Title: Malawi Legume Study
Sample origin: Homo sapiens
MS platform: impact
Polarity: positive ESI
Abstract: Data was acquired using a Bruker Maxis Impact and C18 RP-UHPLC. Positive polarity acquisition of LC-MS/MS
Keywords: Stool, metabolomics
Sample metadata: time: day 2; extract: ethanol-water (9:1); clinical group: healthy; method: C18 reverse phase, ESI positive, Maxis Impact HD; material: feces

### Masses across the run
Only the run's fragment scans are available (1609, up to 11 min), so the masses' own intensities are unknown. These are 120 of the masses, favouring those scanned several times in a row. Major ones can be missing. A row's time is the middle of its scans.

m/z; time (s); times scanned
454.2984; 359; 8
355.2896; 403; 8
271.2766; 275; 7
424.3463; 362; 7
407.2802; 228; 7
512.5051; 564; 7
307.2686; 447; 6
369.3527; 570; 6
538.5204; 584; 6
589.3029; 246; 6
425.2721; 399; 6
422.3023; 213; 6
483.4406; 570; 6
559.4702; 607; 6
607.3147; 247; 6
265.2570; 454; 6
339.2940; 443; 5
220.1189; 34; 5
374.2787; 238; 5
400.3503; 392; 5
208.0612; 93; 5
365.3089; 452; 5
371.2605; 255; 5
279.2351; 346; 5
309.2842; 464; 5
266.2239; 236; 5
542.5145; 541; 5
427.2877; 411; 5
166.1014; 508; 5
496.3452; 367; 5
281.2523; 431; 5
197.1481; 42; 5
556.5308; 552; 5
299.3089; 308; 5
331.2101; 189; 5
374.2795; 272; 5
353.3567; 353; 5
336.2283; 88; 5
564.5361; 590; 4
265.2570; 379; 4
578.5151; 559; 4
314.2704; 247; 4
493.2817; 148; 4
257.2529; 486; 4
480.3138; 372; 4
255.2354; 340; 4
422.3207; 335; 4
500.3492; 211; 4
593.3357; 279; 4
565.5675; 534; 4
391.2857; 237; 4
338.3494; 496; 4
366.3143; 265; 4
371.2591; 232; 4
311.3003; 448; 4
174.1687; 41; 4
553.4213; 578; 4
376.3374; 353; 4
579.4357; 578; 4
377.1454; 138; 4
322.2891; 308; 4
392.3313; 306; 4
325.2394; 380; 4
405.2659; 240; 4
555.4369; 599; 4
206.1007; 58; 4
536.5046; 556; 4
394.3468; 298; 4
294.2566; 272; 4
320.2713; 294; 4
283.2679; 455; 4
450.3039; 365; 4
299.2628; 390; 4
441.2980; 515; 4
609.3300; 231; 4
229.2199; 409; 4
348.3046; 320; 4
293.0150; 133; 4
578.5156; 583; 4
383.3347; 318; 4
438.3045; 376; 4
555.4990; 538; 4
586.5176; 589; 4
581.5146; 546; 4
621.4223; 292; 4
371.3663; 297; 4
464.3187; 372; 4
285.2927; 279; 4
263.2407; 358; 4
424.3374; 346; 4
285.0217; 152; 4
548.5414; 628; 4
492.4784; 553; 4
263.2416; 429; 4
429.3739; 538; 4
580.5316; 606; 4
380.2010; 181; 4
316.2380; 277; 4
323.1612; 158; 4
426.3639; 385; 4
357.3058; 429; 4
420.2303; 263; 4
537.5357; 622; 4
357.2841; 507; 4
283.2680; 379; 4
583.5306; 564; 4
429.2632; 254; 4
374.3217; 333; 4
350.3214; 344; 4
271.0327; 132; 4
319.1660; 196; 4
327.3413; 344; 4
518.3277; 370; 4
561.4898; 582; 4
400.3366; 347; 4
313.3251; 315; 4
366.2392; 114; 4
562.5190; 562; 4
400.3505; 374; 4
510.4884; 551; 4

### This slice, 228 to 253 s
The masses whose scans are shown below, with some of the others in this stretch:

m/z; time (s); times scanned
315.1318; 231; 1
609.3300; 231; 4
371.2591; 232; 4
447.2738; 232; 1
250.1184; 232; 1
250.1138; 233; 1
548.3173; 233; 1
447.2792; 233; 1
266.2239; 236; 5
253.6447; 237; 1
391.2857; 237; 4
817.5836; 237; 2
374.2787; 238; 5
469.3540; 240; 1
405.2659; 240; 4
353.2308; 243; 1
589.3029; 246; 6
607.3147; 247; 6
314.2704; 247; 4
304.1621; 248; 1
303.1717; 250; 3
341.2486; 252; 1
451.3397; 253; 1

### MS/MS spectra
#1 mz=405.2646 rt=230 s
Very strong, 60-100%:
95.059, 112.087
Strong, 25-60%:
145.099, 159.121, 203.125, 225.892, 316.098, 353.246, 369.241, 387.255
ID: Ion formula C24H37O5+; adduct and structure open. This scan alone may not settle the call. Much of the strong signal is not assigned to this ion.

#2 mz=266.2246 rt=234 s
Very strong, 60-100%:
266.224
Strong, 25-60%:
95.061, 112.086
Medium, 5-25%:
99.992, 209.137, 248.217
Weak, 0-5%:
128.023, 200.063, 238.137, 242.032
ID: Ion formula probably C15H28N3O+.

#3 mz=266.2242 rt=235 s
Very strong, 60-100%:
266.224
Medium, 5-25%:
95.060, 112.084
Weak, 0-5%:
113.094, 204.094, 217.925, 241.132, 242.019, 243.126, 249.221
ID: Ion formula probably C15H28N3O+.

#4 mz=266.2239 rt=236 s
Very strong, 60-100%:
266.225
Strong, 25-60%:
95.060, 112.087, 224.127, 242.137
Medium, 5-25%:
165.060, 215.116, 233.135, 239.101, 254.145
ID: Ion formula C15H28N3O+; adduct and structure open. This scan alone may not settle the call.

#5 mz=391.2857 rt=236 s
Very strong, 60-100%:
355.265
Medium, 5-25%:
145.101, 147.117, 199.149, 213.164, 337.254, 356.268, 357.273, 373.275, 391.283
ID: Ion formula C24H39O4+; adduct and structure open. Class: Steroids and steroid derivatives.
Peak formulas, by exact mass:
  391.283 C24H39O4+ precursor
  373.275 C24H37O3+
  355.265 C24H35O2+
  337.254 C24H33O+
  213.164 C16H21+
  199.149 C15H19+
  147.117 C11H15+
  145.101 C11H13+

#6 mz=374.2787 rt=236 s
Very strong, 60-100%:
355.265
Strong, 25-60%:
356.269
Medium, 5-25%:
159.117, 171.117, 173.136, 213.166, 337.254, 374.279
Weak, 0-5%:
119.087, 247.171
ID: By mass alone: 171.117 C13H15+, 159.117 C12H15+. Ranked ion formulas (unconfirmed): C22H36N3O2+, score 0.35.

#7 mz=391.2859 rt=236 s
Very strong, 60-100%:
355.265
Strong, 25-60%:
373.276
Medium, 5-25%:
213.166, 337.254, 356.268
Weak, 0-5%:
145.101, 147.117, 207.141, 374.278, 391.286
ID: Ion formula C24H39O4+; adduct and structure open. Class: Steroids and steroid derivatives.
Peak formulas, by exact mass:
  391.286 C24H39O4+ precursor
  373.276 C24H37O3+
  355.265 C24H35O2+
  337.254 C24H33O+
  213.166 C16H21+
  147.117 C11H15+
  145.101 C11H13+

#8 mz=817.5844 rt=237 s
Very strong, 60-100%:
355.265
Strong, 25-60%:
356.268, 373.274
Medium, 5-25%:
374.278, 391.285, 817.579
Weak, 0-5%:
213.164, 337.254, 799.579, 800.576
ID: Ion formula C48H81O10+; adduct and structure open.
Peak formulas, by exact mass:
  817.579 C48H81O10+ precursor
  391.285 C24H39O4+
  373.274 C24H37O3+
  355.265 C24H35O2+
  337.254 C24H33O+

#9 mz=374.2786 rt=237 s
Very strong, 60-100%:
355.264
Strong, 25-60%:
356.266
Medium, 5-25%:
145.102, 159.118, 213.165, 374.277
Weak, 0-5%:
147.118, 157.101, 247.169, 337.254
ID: By mass alone: 159.118 C12H15+, 145.102 C11H13+.

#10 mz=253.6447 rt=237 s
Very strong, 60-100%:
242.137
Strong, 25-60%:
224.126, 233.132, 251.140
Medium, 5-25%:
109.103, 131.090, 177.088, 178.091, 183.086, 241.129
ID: No annotation.

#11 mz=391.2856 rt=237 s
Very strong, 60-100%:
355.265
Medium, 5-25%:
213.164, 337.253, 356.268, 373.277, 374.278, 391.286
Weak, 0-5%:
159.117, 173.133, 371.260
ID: Ion formula C24H39O4+; adduct and structure open.
Peak formulas, by exact mass:
  391.286 C24H39O4+ precursor
  373.277 C24H37O3+
  355.265 C24H35O2+
  337.253 C24H33O+
  213.164 C16H21+
  173.133 C13H17+
  159.117 C12H15+

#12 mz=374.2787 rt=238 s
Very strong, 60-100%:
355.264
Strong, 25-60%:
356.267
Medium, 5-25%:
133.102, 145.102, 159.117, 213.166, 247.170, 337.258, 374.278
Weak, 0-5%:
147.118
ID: Ranked ion formulas (unconfirmed): C22H36N3O2+, score 0.66. If right, neutral C22H35N3O2, [M+H]+. Assuming C22H36N3O2+: peaks explained: 247.170 C16H23O2+, 159.117 C12H15+, 145.102 C11H13+, 133.102 C10H13+.

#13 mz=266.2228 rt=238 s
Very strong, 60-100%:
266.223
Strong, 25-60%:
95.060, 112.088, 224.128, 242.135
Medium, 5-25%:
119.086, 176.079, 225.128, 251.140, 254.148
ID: Ion formula probably C15H28N3O+.

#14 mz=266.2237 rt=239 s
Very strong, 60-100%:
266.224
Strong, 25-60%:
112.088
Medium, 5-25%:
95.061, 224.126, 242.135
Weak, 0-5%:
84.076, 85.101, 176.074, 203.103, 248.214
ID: Ion C15H28N3O+, likely [M+H]+ of C15H27N3O; structure open.
Chance of each structure for C15H27N3O [M+H]+:
  N-[2-(1H-imidazol-5-yl)ethyl]decanamide, CCCCCCCCCC(=O)NCCc1cnc[nH]1 (in silico): 4%
  CCC(CC(C)(C)CC)C(=O)NCCc1cnc[nH]1 (in silico): 3%
  something else: 93%
Peak formulas, by exact mass:
  266.224 C15H28N3O+ precursor
  248.214 C15H26N3+
  112.088 C5H10N3+
  95.061 C5H7N2+
  85.101 C6H13+

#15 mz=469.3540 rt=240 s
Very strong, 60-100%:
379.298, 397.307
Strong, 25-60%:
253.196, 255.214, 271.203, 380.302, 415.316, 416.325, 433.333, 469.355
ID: Ion formula C27H49O6+; adduct and structure open. This scan alone may not settle the call.

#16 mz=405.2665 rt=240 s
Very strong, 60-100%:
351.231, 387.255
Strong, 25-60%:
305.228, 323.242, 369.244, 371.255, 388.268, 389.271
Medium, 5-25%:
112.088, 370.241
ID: Ion C24H37O5+, likely [M+H]+ of C24H36O5; structure open. Class: Steroids and steroid derivatives.
Chance of each structure for C24H36O5 [M+H]+:
  3a-7,12-diketo-cholanic-acid, CC(CCC(=O)O)C1CCC2C3C(=O)CC4CC(O)CCC4(C)C3CC(=O)C12C: 29%
  something else: 71%
Peak formulas, by exact mass:
  387.255 C24H35O4+
  369.244 C24H33O3+
  351.231 C24H31O2+
  305.228 C23H29+

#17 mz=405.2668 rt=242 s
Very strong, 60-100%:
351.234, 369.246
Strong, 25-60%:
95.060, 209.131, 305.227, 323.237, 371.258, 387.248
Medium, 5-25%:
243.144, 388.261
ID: Ion formula probably C24H37O5+.

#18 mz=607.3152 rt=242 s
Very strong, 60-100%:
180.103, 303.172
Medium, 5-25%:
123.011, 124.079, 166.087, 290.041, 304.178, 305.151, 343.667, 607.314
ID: Ion formula probably C33H43N4O7+. Class: Tetrapyrroles and derivatives.
Chance of each structure for C33H42N4O7 [M+H]+:
  CCC1=C(C)C(Cc2[nH]c(CC34NC(C=C5NC(=O)C(C)C5CC)=C(C)C3(CCC(=O)O)O4)c(CCC(=O)O)c2C)=NC1=O: 10%
  something else: 90%
Peak formulas, by exact mass:
  607.314 C33H43N4O7+ precursor
  290.041 C12H8N3O6+
  180.103 C10H14NO2+
  166.087 C9H12NO2+

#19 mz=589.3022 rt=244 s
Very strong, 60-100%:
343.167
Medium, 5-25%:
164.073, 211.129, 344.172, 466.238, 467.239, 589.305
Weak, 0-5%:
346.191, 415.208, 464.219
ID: Tentatively C=CC1=C(C)C(CC2=NC(=Cc3[nH]c(CC4NC(=O)C(C)=C4CC)c(C)c3CCC(=O)O)C(CCC(=O)O)=C2C)NC1=O (C33H40N4O6, [M+H]+).
Chance of each structure for C33H40N4O6 [M+H]+:
  C=CC1=C(C)C(CC2=NC(=Cc3[nH]c(CC4NC(=O)C(C)=C4CC)c(C)c3CCC(=O)O)C(CCC(=O)O)=C2C)NC1=O: 56%
  something else: 44%
Peak formulas, by exact mass:
  589.305 C33H41N4O6+ precursor
  467.239 C28H35O6+
  211.129 C7H19N2O5+

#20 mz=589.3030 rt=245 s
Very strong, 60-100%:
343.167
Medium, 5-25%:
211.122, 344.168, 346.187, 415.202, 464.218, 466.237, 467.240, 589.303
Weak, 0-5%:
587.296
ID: Tentatively C=CC1=C(C)C(CC2=NC(=Cc3[nH]c(CC4NC(=O)C(C)=C4CC)c(C)c3CCC(=O)O)C(CCC(=O)O)=C2C)NC1=O (C33H40N4O6, [M+H]+).
Chance of each structure for C33H40N4O6 [M+H]+:
  C=CC1=C(C)C(CC2=NC(=Cc3[nH]c(CC4NC(=O)C(C)=C4CC)c(C)c3CCC(=O)O)C(CCC(=O)O)=C2C)NC1=O: 56%
  something else: 44%
Peak formulas, by exact mass:
  589.303 C33H41N4O6+ precursor
  211.122 C14H15N2+

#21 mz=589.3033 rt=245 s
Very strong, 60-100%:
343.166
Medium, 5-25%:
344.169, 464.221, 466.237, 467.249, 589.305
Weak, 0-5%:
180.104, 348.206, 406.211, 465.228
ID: Tentatively C=CC1=C(C)C(CC2=NC(=Cc3[nH]c(CC4NC(=O)C(C)=C4CC)c(C)c3CCC(=O)O)C(CCC(=O)O)=C2C)NC1=O (C33H40N4O6, [M+H]+).
Chance of each structure for C33H40N4O6 [M+H]+:
  C=CC1=C(C)C(CC2=NC(=Cc3[nH]c(CC4NC(=O)C(C)=C4CC)c(C)c3CCC(=O)O)C(CCC(=O)O)=C2C)NC1=O: 56%
  something else: 44%
Peak formulas, by exact mass:
  589.305 C33H41N4O6+ precursor
  467.249 C29H31N4O2+
  465.228 C28H33O6+
  406.211 C24H28N3O3+
  343.166 C19H23N2O4+

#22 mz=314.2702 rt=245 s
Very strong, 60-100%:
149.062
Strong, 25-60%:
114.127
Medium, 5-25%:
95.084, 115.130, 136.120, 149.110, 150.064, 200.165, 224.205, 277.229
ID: Ion formula probably C18H36NO3+. Much of the strong signal is not assigned to this ion.

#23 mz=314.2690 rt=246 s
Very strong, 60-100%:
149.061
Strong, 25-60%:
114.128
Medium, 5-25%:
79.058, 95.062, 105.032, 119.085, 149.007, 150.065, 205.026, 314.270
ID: Ion formula probably C18H36NO3+.

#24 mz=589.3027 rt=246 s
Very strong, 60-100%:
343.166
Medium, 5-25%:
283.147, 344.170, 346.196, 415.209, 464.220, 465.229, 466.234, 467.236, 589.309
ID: Tentatively C=CC1=C(C)C(CC2=NC(=Cc3[nH]c(CC4NC(=O)C(C)=C4CC)c(C)c3CCC(=O)O)C(CCC(=O)O)=C2C)NC1=O (C33H40N4O6, [M+H]+).
Chance of each structure for C33H40N4O6 [M+H]+:
  C=CC1=C(C)C(CC2=NC(=Cc3[nH]c(CC4NC(=O)C(C)=C4CC)c(C)c3CCC(=O)O)C(CCC(=O)O)=C2C)NC1=O: 56%
  something else: 44%
Peak formulas, by exact mass:
  589.309 C33H41N4O6+ precursor
  467.236 C30H31N2O3+
  465.229 C28H33O6+
  346.196 C15H28N3O6+

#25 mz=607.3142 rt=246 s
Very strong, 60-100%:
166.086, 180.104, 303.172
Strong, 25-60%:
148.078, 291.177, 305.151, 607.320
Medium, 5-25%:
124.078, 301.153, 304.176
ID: Ion C33H43N4O7+, likely [M+H]+ of C33H42N4O7; structure open.
Peak formulas, by exact mass:
  607.320 C33H43N4O7+ precursor
  291.177 C21H23O+
  180.104 C10H14NO2+
  166.086 C9H12NO2+

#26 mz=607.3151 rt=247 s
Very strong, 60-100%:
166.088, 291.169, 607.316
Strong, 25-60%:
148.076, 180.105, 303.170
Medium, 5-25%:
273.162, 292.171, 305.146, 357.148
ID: Ion formula probably C33H43N4O7+. Class: Tetrapyrroles and derivatives.
Peak formulas, by exact mass:
  607.316 C33H43N4O7+ precursor
  305.146 C11H21N4O6+
  303.170 C17H23N2O3+
  291.169 C16H23N2O3+
  148.076 C9H10NO+

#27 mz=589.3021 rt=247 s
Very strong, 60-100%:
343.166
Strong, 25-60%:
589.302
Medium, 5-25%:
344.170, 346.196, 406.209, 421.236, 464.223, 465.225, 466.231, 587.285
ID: Tentatively C=CC1=C(C)C(CC2=NC(=Cc3[nH]c(CC4NC(=O)C(C)=C4CC)c(C)c3CCC(=O)O)C(CCC(=O)O)=C2C)NC1=O (C33H40N4O6, [M+H]+). Class: Tetrapyrroles and derivatives.
Chance of each structure for C33H40N4O6 [M+H]+:
  C=CC1=C(C)C(CC2=NC(=Cc3[nH]c(CC4NC(=O)C(C)=C4CC)c(C)c3CCC(=O)O)C(CCC(=O)O)=C2C)NC1=O: 55%
  something else: 45%
Peak formulas, by exact mass:
  589.302 C33H41N4O6+ precursor
  466.231 C26H32N3O5+
  465.225 C28H33O6+
  346.196 C15H28N3O6+
  343.166 C19H23N2O4+

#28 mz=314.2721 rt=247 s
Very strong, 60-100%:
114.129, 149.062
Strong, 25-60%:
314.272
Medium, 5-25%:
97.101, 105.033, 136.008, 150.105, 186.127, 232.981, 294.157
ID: Ion formula probably C18H36NO3+. This scan alone may not settle the call.
Peak formulas, by exact mass:
  314.272 C18H36NO3+ precursor
  114.129 C7H16N+
  105.033 C7H5O+
  97.101 C7H13+

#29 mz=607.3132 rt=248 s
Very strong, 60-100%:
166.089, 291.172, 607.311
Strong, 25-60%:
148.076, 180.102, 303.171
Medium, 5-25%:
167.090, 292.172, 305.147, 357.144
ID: Ion formula probably C33H43N4O7+.
Peak formulas, by exact mass:
  607.311 C33H43N4O7+ precursor
  303.171 C17H23N2O3+
  291.172 C16H23N2O3+
  180.102 C10H14NO2+
  148.076 C9H10NO+

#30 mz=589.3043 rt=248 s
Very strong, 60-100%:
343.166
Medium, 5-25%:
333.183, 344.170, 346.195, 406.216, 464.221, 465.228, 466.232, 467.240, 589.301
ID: Tentatively C=CC1=C(C)C(CC2=NC(=Cc3[nH]c(CC4NC(=O)C(C)=C4CC)c(C)c3CCC(=O)O)C(CCC(=O)O)=C2C)NC1=O (C33H40N4O6, [M+H]+).
Chance of each structure for C33H40N4O6 [M+H]+:
  C=CC1=C(C)C(CC2=NC(=Cc3[nH]c(CC4NC(=O)C(C)=C4CC)c(C)c3CCC(=O)O)C(CCC(=O)O)=C2C)NC1=O: 55%
  something else: 45%
Peak formulas, by exact mass:
  589.301 C33H41N4O6+ precursor
  466.232 C26H32N3O5+
  465.228 C28H33O6+
  343.166 C19H23N2O4+

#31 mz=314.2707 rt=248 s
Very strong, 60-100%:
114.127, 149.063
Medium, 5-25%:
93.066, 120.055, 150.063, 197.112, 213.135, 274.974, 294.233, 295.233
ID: Ion formula probably C18H36NO3+. Much of the strong signal is not assigned to this ion.

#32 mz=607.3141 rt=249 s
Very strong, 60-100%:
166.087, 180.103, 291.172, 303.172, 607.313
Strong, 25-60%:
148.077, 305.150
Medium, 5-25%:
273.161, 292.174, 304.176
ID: Ion C33H43N4O7+, likely [M+H]+ of C33H42N4O7; structure open.
Peak formulas, by exact mass:
  607.313 C33H43N4O7+ precursor
  305.150 C16H21N2O4+
  303.172 C17H23N2O3+
  273.161 C16H21N2O2+
  180.103 C10H14NO2+
  166.087 C9H12NO2+
  148.077 C9H10NO+

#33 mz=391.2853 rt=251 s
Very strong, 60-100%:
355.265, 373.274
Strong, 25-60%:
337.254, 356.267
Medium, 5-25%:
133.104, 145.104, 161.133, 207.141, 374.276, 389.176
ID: Ion formula C24H39O4+; adduct and structure open. This scan alone may not settle the call.
Peak formulas, by exact mass:
  373.274 C24H37O3+
  355.265 C24H35O2+
  337.254 C24H33O+
  161.133 C12H17+

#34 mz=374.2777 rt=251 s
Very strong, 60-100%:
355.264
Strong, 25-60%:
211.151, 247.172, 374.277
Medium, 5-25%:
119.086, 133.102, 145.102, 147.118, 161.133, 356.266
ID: By mass alone: 161.133 C12H17+, 147.118 C11H15+, 133.102 C10H13+, 119.086 C9H11+.

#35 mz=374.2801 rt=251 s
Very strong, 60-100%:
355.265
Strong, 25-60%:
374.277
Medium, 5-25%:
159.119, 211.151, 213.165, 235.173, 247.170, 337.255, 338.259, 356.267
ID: Neutral losses: 2 H2O to 338.259. Ranked ion formulas (unconfirmed): C22H36N3O2+, score 0.78. If right, neutral C22H35N3O2, [M+H]+. Assuming C22H36N3O2+: assigned product ions: 338.259 C22H32N3+, 247.170 C16H23O2+, 213.165 C16H21+.

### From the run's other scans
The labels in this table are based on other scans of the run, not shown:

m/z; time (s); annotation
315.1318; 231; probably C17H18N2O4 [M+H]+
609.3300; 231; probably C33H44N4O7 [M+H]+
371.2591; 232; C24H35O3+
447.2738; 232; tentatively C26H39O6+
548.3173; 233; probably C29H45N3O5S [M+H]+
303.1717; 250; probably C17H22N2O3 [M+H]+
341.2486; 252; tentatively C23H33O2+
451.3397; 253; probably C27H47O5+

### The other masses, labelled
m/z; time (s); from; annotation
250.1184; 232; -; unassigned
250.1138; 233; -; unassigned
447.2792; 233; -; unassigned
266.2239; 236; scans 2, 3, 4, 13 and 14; probably C15H27N3O [M+H]+
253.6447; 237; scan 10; unassigned
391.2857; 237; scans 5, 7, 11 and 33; C24H39O4+
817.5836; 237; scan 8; C48H81O10+
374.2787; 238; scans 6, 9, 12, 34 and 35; unassigned
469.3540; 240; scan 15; probably C27H49O6+
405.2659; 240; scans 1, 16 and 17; probably C24H36O5 [M+H]+
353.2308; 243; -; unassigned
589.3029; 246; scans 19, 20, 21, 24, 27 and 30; tentatively C=CC1=C(C)C(CC2=NC(=Cc3[nH]c(CC4NC(=O)C(C)=C4CC)c(C)c3CCC(=O)O)C(CCC(=O)O)=C2C)NC1=O, C33H40N4O6 [M+H]+
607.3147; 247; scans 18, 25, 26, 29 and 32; probably C33H42N4O7 [M+H]+
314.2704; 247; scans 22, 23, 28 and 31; tentatively C18H36NO3+ (the spectrum may be mixed)
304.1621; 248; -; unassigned